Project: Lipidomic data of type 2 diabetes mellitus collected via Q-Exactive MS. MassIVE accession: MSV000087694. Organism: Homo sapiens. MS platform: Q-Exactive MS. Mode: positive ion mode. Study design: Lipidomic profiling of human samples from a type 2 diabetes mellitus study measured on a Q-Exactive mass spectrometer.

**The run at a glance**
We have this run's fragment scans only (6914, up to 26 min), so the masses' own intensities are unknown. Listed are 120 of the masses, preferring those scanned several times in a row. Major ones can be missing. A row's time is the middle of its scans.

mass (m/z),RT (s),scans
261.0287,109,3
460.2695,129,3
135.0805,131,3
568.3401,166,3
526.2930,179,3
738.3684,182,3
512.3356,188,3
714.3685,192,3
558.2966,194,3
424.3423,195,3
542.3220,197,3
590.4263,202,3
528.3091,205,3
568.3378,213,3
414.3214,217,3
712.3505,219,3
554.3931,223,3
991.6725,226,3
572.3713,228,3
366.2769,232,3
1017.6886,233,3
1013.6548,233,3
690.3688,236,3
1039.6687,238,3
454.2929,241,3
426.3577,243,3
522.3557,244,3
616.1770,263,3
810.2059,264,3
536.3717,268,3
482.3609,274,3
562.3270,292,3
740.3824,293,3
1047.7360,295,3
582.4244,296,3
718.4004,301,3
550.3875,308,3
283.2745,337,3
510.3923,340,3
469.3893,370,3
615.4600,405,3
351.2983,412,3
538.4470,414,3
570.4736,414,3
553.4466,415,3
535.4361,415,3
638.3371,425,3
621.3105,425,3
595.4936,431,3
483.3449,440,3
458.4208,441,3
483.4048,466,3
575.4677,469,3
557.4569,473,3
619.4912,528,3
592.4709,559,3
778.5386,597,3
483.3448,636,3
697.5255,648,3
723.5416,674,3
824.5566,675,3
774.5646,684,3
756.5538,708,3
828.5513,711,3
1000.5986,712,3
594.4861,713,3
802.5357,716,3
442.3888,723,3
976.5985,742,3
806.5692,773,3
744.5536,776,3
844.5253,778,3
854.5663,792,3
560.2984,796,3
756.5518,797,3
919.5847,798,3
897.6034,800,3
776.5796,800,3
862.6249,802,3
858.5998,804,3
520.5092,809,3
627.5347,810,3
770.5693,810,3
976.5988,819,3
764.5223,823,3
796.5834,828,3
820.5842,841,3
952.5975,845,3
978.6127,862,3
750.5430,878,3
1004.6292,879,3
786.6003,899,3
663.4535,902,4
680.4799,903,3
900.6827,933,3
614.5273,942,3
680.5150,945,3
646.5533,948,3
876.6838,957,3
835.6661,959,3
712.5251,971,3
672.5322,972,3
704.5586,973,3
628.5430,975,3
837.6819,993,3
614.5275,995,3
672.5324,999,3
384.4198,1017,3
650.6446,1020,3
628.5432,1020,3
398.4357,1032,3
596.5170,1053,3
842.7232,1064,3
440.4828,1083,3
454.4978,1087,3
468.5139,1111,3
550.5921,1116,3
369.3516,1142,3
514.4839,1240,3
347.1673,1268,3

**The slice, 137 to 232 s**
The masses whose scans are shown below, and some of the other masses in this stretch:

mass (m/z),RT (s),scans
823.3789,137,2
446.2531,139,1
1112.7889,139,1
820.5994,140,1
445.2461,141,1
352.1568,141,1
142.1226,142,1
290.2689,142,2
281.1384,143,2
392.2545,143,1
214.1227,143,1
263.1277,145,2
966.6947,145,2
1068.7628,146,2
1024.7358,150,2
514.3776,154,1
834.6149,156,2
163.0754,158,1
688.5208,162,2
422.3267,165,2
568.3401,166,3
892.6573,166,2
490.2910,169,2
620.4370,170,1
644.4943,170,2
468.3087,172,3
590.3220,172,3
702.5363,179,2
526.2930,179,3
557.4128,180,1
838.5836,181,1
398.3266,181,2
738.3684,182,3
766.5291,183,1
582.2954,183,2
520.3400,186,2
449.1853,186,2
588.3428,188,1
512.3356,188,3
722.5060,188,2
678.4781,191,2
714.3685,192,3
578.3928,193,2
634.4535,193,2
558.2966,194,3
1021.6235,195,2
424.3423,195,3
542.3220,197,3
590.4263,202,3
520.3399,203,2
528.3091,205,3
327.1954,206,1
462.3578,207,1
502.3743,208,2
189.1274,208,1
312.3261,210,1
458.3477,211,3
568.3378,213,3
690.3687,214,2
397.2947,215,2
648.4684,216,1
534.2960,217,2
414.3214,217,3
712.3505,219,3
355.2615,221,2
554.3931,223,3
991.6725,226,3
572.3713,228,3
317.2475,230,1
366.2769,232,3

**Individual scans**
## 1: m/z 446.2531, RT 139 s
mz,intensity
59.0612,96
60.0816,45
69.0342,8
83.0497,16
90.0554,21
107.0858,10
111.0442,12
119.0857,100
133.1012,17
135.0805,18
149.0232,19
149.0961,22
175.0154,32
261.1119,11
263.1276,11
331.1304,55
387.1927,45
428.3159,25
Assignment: Fragments with one fitting formula: 149.0961 C10H13O+, 135.0805 C9H11O+, 133.1012 C10H13+, 119.0857 C9H11+, 111.0442 C6H7O2+, 107.0858 C8H11+, 90.0554 C3H8NO2+, 83.0497 C5H7O+, 69.0342 C4H5O+. No formula scored well. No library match.

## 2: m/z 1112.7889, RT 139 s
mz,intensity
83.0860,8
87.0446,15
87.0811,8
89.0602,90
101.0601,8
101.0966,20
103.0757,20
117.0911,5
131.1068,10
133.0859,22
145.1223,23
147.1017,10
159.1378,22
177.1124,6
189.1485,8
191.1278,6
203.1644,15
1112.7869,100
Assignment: Fragments with one fitting formula: 147.1017 C7H15O3+, 131.1068 C7H15O2+, 117.0911 C6H13O2+, 103.0757 C5H11O2+, 101.0966 C6H13O+, 101.0601 C5H9O2+, 89.0602 C4H9O2+, 87.0811 C5H11O+, 87.0446 C4H7O2+, 83.0860 C6H11+. Possible markers: 89.0602 (polyethylene glycol unit). No formula scored well. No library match.

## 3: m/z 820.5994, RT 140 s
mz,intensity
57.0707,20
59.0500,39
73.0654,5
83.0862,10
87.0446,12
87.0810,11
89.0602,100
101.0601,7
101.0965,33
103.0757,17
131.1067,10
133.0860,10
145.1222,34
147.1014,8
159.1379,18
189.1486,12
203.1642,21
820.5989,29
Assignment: Ion formula probably C40H86NO15+. Confidence 0.58.
Assigned peaks: 57.0707 C4H9+; 59.0500 C3H7O+; 73.0654 C4H9O+; 83.0862 C6H11+; 87.0446 C4H7O2+; 87.0810 C5H11O+; 89.0602 C4H9O2+; 101.0601 C5H9O2+; 101.0965 C6H13O+; 103.0757 C5H11O2+; 131.1067 C7H15O2+; 133.0860 C6H13O3+; 145.1222 C8H17O2+; 147.1014 C7H15O3+; 159.1379 C9H19O2+; 189.1486 C10H21O3+; 203.1642 C11H23O3+; 820.5989 C40H86NO15+ (precursor)

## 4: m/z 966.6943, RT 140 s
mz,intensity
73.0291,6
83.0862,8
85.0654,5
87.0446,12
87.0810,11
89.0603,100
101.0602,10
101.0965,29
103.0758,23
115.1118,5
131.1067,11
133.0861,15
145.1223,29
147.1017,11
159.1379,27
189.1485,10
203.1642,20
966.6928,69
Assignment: Fragments with one fitting formula: 147.1017 C7H15O3+, 133.0861 C6H13O3+, 131.1067 C7H15O2+, 103.0758 C5H11O2+, 101.0965 C6H13O+, 101.0602 C5H9O2+, 89.0603 C4H9O2+, 87.0810 C5H11O+, 87.0446 C4H7O2+, 83.0862 C6H11+, 73.0291 C3H5O2+. Possible markers: 89.0603 (polyethylene glycol unit). No formula scored well. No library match.

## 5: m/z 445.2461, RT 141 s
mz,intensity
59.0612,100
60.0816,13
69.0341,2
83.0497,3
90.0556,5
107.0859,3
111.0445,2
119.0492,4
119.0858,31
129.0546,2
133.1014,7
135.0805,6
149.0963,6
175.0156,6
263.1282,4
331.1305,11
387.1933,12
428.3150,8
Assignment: Fragments with one fitting formula: 149.0963 C10H13O+, 135.0805 C9H11O+, 133.1014 C10H13+, 119.0858 C9H11+, 90.0556 C3H8NO2+. No formula scored well. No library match.

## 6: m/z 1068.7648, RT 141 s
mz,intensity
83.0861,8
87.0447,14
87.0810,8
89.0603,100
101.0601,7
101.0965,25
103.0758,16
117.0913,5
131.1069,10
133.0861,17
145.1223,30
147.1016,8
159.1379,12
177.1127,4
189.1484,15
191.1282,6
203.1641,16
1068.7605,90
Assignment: Fragments with one fitting formula: 133.0861 C6H13O3+, 131.1069 C7H15O2+, 117.0913 C6H13O2+, 103.0758 C5H11O2+, 101.0965 C6H13O+, 101.0601 C5H9O2+, 89.0603 C4H9O2+, 87.0810 C5H11O+, 87.0447 C4H7O2+, 83.0861 C6H11+. Possible markers: 133.0861 (polyethylene glycol unit), 89.0603 (polyethylene glycol unit). No formula scored well. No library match.

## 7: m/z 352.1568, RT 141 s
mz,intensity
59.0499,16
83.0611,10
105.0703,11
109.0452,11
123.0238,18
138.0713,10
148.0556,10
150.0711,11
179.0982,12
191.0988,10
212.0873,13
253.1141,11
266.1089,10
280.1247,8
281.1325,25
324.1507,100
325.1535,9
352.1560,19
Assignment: Fragments with one fitting formula: 105.0703 C8H9+, 83.0611 C4H7N2+, 59.0499 C3H7O+. No formula scored well. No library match.

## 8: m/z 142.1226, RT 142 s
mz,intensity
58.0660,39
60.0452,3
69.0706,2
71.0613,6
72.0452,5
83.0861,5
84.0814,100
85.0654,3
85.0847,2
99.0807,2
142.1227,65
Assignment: Likely formula C8H15NO ([M+H]+, ion C8H16NO+). Confidence 0.72.
Assigned peaks: 58.0660 C3H8N+; 72.0452 C3H6NO+; 83.0861 C6H11+; 84.0814 C5H10N+; 142.1227 C8H16NO+ (precursor)

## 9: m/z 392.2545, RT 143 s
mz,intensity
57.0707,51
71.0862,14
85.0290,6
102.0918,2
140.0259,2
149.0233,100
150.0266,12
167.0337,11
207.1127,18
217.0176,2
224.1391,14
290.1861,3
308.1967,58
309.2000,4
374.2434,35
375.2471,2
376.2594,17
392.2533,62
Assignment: Fragments with one fitting formula: 85.0290 C4H5O2+, 71.0862 C5H11+. No formula scored well. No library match.

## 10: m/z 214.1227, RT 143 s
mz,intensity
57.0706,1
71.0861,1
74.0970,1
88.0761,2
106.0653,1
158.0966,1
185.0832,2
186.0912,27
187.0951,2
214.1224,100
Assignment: Likely formula C14H15NO ([M+H]+, ion C14H16NO+). Confidence 0.95.
Assigned peaks: 88.0761 C4H10NO+; 186.0912 C12H12NO+; 214.1224 C14H16NO+ (precursor)

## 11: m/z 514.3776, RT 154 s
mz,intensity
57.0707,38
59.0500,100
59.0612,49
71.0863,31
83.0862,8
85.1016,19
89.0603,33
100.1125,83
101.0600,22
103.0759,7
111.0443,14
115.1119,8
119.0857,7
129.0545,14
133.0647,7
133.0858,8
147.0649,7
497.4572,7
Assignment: Fragments with one fitting formula: 119.0857 C9H11+, 115.1119 C7H15O+, 111.0443 C6H7O2+, 103.0759 C5H11O2+, 101.0600 C5H9O2+, 100.1125 C6H14N+, 89.0603 C4H9O2+, 85.1016 C6H13+, 83.0862 C6H11+, 71.0863 C5H11+. Possible markers: 89.0603 (polyethylene glycol unit). No formula scored well. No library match.

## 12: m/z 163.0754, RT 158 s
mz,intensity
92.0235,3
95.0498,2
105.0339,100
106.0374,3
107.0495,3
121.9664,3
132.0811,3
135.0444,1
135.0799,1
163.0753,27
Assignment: The ion is C10H11O2+. Confidence 1.00.
Assigned peaks: 105.0339 C7H5O+; 163.0753 C10H11O2+ (precursor)

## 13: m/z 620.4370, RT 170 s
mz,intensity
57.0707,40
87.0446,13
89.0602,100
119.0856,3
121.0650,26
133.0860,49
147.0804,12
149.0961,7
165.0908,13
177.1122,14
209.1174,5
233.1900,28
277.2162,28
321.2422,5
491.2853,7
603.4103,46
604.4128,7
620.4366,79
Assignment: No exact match. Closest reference: Nonoxynol-9, CCCCCCCCCc1ccc(OCCOCCOCCOCCOCCOCCOCCOCCOCCO)cc1 ([M+NH4]+ 634.4525), shifted by -14.0157 (-CH2). (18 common, 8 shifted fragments) Likely C32H58O10, observed as [M+NH4]+. Suggests one CH2 fewer (demethylated form or lower homolog). The formula is firmer than the structure.
Assigned peaks: 57.0707 C4H9+; 87.0446 C4H7O2+; 89.0602 C4H9O2+; 119.0856 C9H11+; 121.0650 C8H9O+; 133.0860 C6H13O3+; 147.0804 C10H11O+; 149.0961 C10H13O+; 165.0908 C10H13O2+; 177.1122 C8H17O4+; 209.1174 C12H17O3+; 233.1900 C16H25O+; 491.2853 C24H43O10+; 603.4103 C32H59O10+; 620.4366 C32H62NO10+ (precursor)

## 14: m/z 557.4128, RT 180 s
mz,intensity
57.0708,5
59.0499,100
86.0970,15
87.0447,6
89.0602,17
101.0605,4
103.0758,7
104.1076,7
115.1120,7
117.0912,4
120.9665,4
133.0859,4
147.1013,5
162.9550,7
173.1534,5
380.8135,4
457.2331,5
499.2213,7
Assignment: Fragments with one fitting formula: 115.1120 C7H15O+, 104.1076 C5H14NO+, 103.0758 C5H11O2+, 89.0602 C4H9O2+, 87.0447 C4H7O2+, 86.0970 C5H12N+. Possible markers: 89.0602 (polyethylene glycol unit). No formula scored well. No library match.

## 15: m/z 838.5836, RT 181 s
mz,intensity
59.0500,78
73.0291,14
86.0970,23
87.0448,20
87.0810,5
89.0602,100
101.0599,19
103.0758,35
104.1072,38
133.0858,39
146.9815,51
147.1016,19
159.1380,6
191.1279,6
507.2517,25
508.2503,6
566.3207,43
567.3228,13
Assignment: Fragments with one fitting formula: 147.1016 C7H15O3+, 104.1072 C5H14NO+, 103.0758 C5H11O2+, 101.0599 C5H9O2+, 89.0602 C4H9O2+, 87.0810 C5H11O+, 87.0448 C4H7O2+, 86.0970 C5H12N+, 73.0291 C3H5O2+. Possible markers: 104.1072 (choline), 89.0602 (polyethylene glycol unit). No formula scored well. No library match.

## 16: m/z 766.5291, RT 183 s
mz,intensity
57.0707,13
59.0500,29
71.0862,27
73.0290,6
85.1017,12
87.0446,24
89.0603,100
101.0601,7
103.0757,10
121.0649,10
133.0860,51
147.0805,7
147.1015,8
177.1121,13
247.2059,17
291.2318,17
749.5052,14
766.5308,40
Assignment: Likely formula C39H72O13 ([M+NH4]+, ion C39H76NO13+). Confidence 0.98. Likely class: Phenol ethers.
Candidates for C39H72O13 [M+NH4]+, with the chance of each: CCCCCCCCCc1ccc(OCCOCCOCCOCCOCCOCCOCCOCCOCCOCCOCCOCCO)cc1, p=50%; CCCCCCCCc1ccc(OCCOCCOCCOCCOCCOCCOCCOCCOCCOCCOCCOCCOC)cc1, p=4%; CCCCCCCCCc1ccccc1OCCOCCOCCOCCOCCOCCOCCOCCOCCOCCOCCOCCO (in silico), p=3%; other, p=43%
Assigned peaks: 57.0707 C4H9+; 59.0500 C3H7O+; 71.0862 C5H11+; 73.0290 C3H5O2+; 85.1017 C6H13+; 87.0446 C4H7O2+; 89.0603 C4H9O2+; 101.0601 C5H9O2+; 103.0757 C5H11O2+; 121.0649 C8H9O+; 133.0860 C6H13O3+; 147.0805 C10H11O+; 147.1015 C7H15O3+; 177.1121 C8H17O4+; 247.2059 C17H27O+; 749.5052 C39H73O13+; 766.5308 C39H76NO13+ (precursor)

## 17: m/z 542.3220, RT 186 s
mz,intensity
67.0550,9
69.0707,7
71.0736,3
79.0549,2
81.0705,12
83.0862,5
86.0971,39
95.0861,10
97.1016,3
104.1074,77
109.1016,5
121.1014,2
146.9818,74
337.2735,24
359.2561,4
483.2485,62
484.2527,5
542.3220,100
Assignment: The ion is C26H50NNaO7P+. Confidence 0.98. Likely class: Glycerophospholipids.
Assigned peaks: 67.0550 C5H7+; 69.0707 C5H9+; 81.0705 C6H9+; 83.0862 C6H11+; 86.0971 C5H12N+; 95.0861 C7H11+; 104.1074 C5H14NO+; 109.1016 C8H13+; 146.9818 C2H5NaO4P+; 337.2735 C19H38NaO3+; 359.2561 C21H36NaO3+; 483.2485 C23H41NaO7P+; 542.3220 C26H50NNaO7P+ (precursor)

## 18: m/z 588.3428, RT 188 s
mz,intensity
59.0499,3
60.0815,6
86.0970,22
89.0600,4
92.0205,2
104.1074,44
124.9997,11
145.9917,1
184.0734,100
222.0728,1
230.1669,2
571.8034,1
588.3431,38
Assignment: Fragments with one fitting formula: 104.1074 C5H14NO+, 86.0970 C5H12N+, 60.0815 C3H10N+. Possible markers: 104.1074 (choline). No formula scored well. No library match.

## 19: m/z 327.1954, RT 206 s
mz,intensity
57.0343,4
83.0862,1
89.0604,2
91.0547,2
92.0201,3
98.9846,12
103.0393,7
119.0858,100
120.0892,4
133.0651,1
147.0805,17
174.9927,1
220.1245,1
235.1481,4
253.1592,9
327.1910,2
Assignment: Ion formula probably C21H27O3+. Confidence 0.79.
Assigned peaks: 57.0343 C3H5O+; 103.0393 C4H7O3+; 119.0858 C9H11+; 147.0805 C10H11O+; 253.1592 C18H21O+

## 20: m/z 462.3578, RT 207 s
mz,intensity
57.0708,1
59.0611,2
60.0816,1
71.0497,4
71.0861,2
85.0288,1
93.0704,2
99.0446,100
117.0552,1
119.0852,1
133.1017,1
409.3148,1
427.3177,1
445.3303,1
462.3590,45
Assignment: Ion formula probably C28H48NO4+. Confidence 0.86.
Assigned peaks: 71.0497 C4H7O+; 99.0446 C5H7O2+; 462.3590 C28H48NO4+ (precursor)

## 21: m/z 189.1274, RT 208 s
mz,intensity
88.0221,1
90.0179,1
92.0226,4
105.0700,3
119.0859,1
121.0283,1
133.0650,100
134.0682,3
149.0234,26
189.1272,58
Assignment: The ion is C13H17O+. Confidence 0.98.
Assigned peaks: 133.0650 C9H9O+; 189.1272 C13H17O+ (precursor)

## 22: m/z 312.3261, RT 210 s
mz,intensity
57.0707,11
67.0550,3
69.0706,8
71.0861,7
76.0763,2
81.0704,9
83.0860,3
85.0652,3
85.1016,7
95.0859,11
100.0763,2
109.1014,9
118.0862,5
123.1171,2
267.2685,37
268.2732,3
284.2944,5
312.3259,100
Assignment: The ion is C20H42NO+. Confidence 0.98.
Assigned peaks: 57.0707 C4H9+; 67.0550 C5H7+; 69.0706 C5H9+; 71.0861 C5H11+; 76.0763 C3H10NO+; 81.0704 C6H9+; 83.0860 C6H11+; 85.0652 C5H9O+; 85.1016 C6H13+; 95.0859 C7H11+; 100.0763 C5H10NO+; 109.1014 C8H13+; 123.1171 C9H15+; 267.2685 C18H35O+; 312.3259 C20H42NO+ (precursor)

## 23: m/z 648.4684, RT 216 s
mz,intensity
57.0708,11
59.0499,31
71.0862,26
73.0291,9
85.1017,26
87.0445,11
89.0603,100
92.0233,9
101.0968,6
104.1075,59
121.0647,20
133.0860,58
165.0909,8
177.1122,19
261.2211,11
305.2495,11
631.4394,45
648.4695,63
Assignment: The ion is C34H66NO10+. Confidence 0.95. Likely class: Phenol ethers.
Assigned peaks: 57.0708 C4H9+; 59.0499 C3H7O+; 71.0862 C5H11+; 73.0291 C3H5O2+; 85.1017 C6H13+; 87.0445 C4H7O2+; 101.0968 C6H13O+; 121.0647 C8H9O+; 165.0909 C10H13O2+; 305.2495 C20H33O2+; 648.4695 C34H66NO10+ (precursor)

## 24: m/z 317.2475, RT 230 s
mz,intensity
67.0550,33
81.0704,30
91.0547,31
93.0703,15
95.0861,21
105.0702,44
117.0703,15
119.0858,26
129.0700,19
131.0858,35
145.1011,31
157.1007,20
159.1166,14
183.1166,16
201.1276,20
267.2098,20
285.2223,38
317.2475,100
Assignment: The ion is C21H33O2+. Confidence 1.00.
Assigned peaks: 67.0550 C5H7+; 81.0704 C6H9+; 91.0547 C7H7+; 93.0703 C7H9+; 95.0861 C7H11+; 105.0702 C8H9+; 117.0703 C9H9+; 119.0858 C9H11+; 129.0700 C10H9+; 131.0858 C10H11+; 145.1011 C11H13+; 159.1166 C12H15+; 201.1276 C14H17O+; 285.2223 C20H29O+; 317.2475 C21H33O2+ (precursor)

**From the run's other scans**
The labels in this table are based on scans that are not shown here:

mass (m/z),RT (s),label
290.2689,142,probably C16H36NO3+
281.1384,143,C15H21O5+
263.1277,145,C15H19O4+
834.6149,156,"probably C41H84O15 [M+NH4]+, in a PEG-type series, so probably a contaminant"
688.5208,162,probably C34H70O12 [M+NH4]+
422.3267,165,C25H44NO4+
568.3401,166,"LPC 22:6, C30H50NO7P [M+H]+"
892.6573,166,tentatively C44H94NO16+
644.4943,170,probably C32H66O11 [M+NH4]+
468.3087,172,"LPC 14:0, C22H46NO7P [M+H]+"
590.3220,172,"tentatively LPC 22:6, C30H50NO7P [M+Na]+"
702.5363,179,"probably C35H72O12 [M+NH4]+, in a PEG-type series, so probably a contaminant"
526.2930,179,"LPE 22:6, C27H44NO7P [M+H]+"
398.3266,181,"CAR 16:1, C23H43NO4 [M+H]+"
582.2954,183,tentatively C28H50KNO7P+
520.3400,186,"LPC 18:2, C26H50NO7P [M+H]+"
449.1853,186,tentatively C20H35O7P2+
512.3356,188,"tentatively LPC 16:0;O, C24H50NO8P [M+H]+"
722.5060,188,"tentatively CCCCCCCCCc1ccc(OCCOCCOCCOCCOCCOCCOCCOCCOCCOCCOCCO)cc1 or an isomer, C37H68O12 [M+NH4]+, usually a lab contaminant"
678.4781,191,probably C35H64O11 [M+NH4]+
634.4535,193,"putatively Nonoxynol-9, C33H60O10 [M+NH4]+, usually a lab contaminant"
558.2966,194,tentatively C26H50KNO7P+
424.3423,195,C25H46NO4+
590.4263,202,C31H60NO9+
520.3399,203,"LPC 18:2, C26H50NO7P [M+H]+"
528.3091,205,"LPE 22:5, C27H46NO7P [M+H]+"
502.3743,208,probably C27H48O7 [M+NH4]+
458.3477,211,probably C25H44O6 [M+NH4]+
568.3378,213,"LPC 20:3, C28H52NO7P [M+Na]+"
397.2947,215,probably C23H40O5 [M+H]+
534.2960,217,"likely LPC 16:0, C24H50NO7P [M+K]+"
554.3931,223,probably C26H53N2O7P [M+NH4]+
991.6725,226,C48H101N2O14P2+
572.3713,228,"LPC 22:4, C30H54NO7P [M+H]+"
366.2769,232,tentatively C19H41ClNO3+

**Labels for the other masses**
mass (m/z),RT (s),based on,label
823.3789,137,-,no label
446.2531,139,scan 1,no label
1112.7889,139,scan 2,no label
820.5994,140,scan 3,tentatively C40H86NO15+
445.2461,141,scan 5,no label
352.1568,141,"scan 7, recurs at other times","no label (perhaps background, or a peak's tail)"
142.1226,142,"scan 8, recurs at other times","probably C8H15NO [M+H]+ (perhaps background, or a peak's tail)"
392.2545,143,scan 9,no label
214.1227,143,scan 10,probably C14H15NO [M+H]+
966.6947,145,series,"probably an ethoxylated polymer, in a series with steps of C2H4O"
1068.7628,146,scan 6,no label
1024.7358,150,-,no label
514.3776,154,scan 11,no label
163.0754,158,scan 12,C10H11O2+
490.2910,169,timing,probably [M+Na]+ of the molecule that gives 468.3087 (LPC 14:0)
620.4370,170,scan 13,probably C32H58O10 [M+NH4]+
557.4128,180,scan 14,no label
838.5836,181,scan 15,no label
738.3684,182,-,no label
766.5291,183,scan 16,probably C39H72O13 [M+NH4]+
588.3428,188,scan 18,no label
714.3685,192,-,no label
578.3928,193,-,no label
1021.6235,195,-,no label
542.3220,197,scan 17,C26H50NNaO7P+
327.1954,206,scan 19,tentatively C21H27O3+
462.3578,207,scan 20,tentatively C28H48NO4+
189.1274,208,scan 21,C13H17O+
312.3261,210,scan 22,C20H42NO+
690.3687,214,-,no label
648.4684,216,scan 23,C34H66NO10+
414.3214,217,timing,probably [M+NH4]+ of the molecule that gives 397.2947 (C23H40O5)
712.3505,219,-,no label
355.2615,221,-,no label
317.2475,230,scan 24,C21H33O2+

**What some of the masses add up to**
- At 172 s, 2 masses probably come from one molecule, LPC 14:0 (C22H46NO7P): 468.3087 [M+H]+ and 490.2910 [M+Na]+.
- At 215 s, 2 masses probably come from one molecule, C23H40O5: 397.2947 [M+H]+ and 414.3214 [M+NH4]+.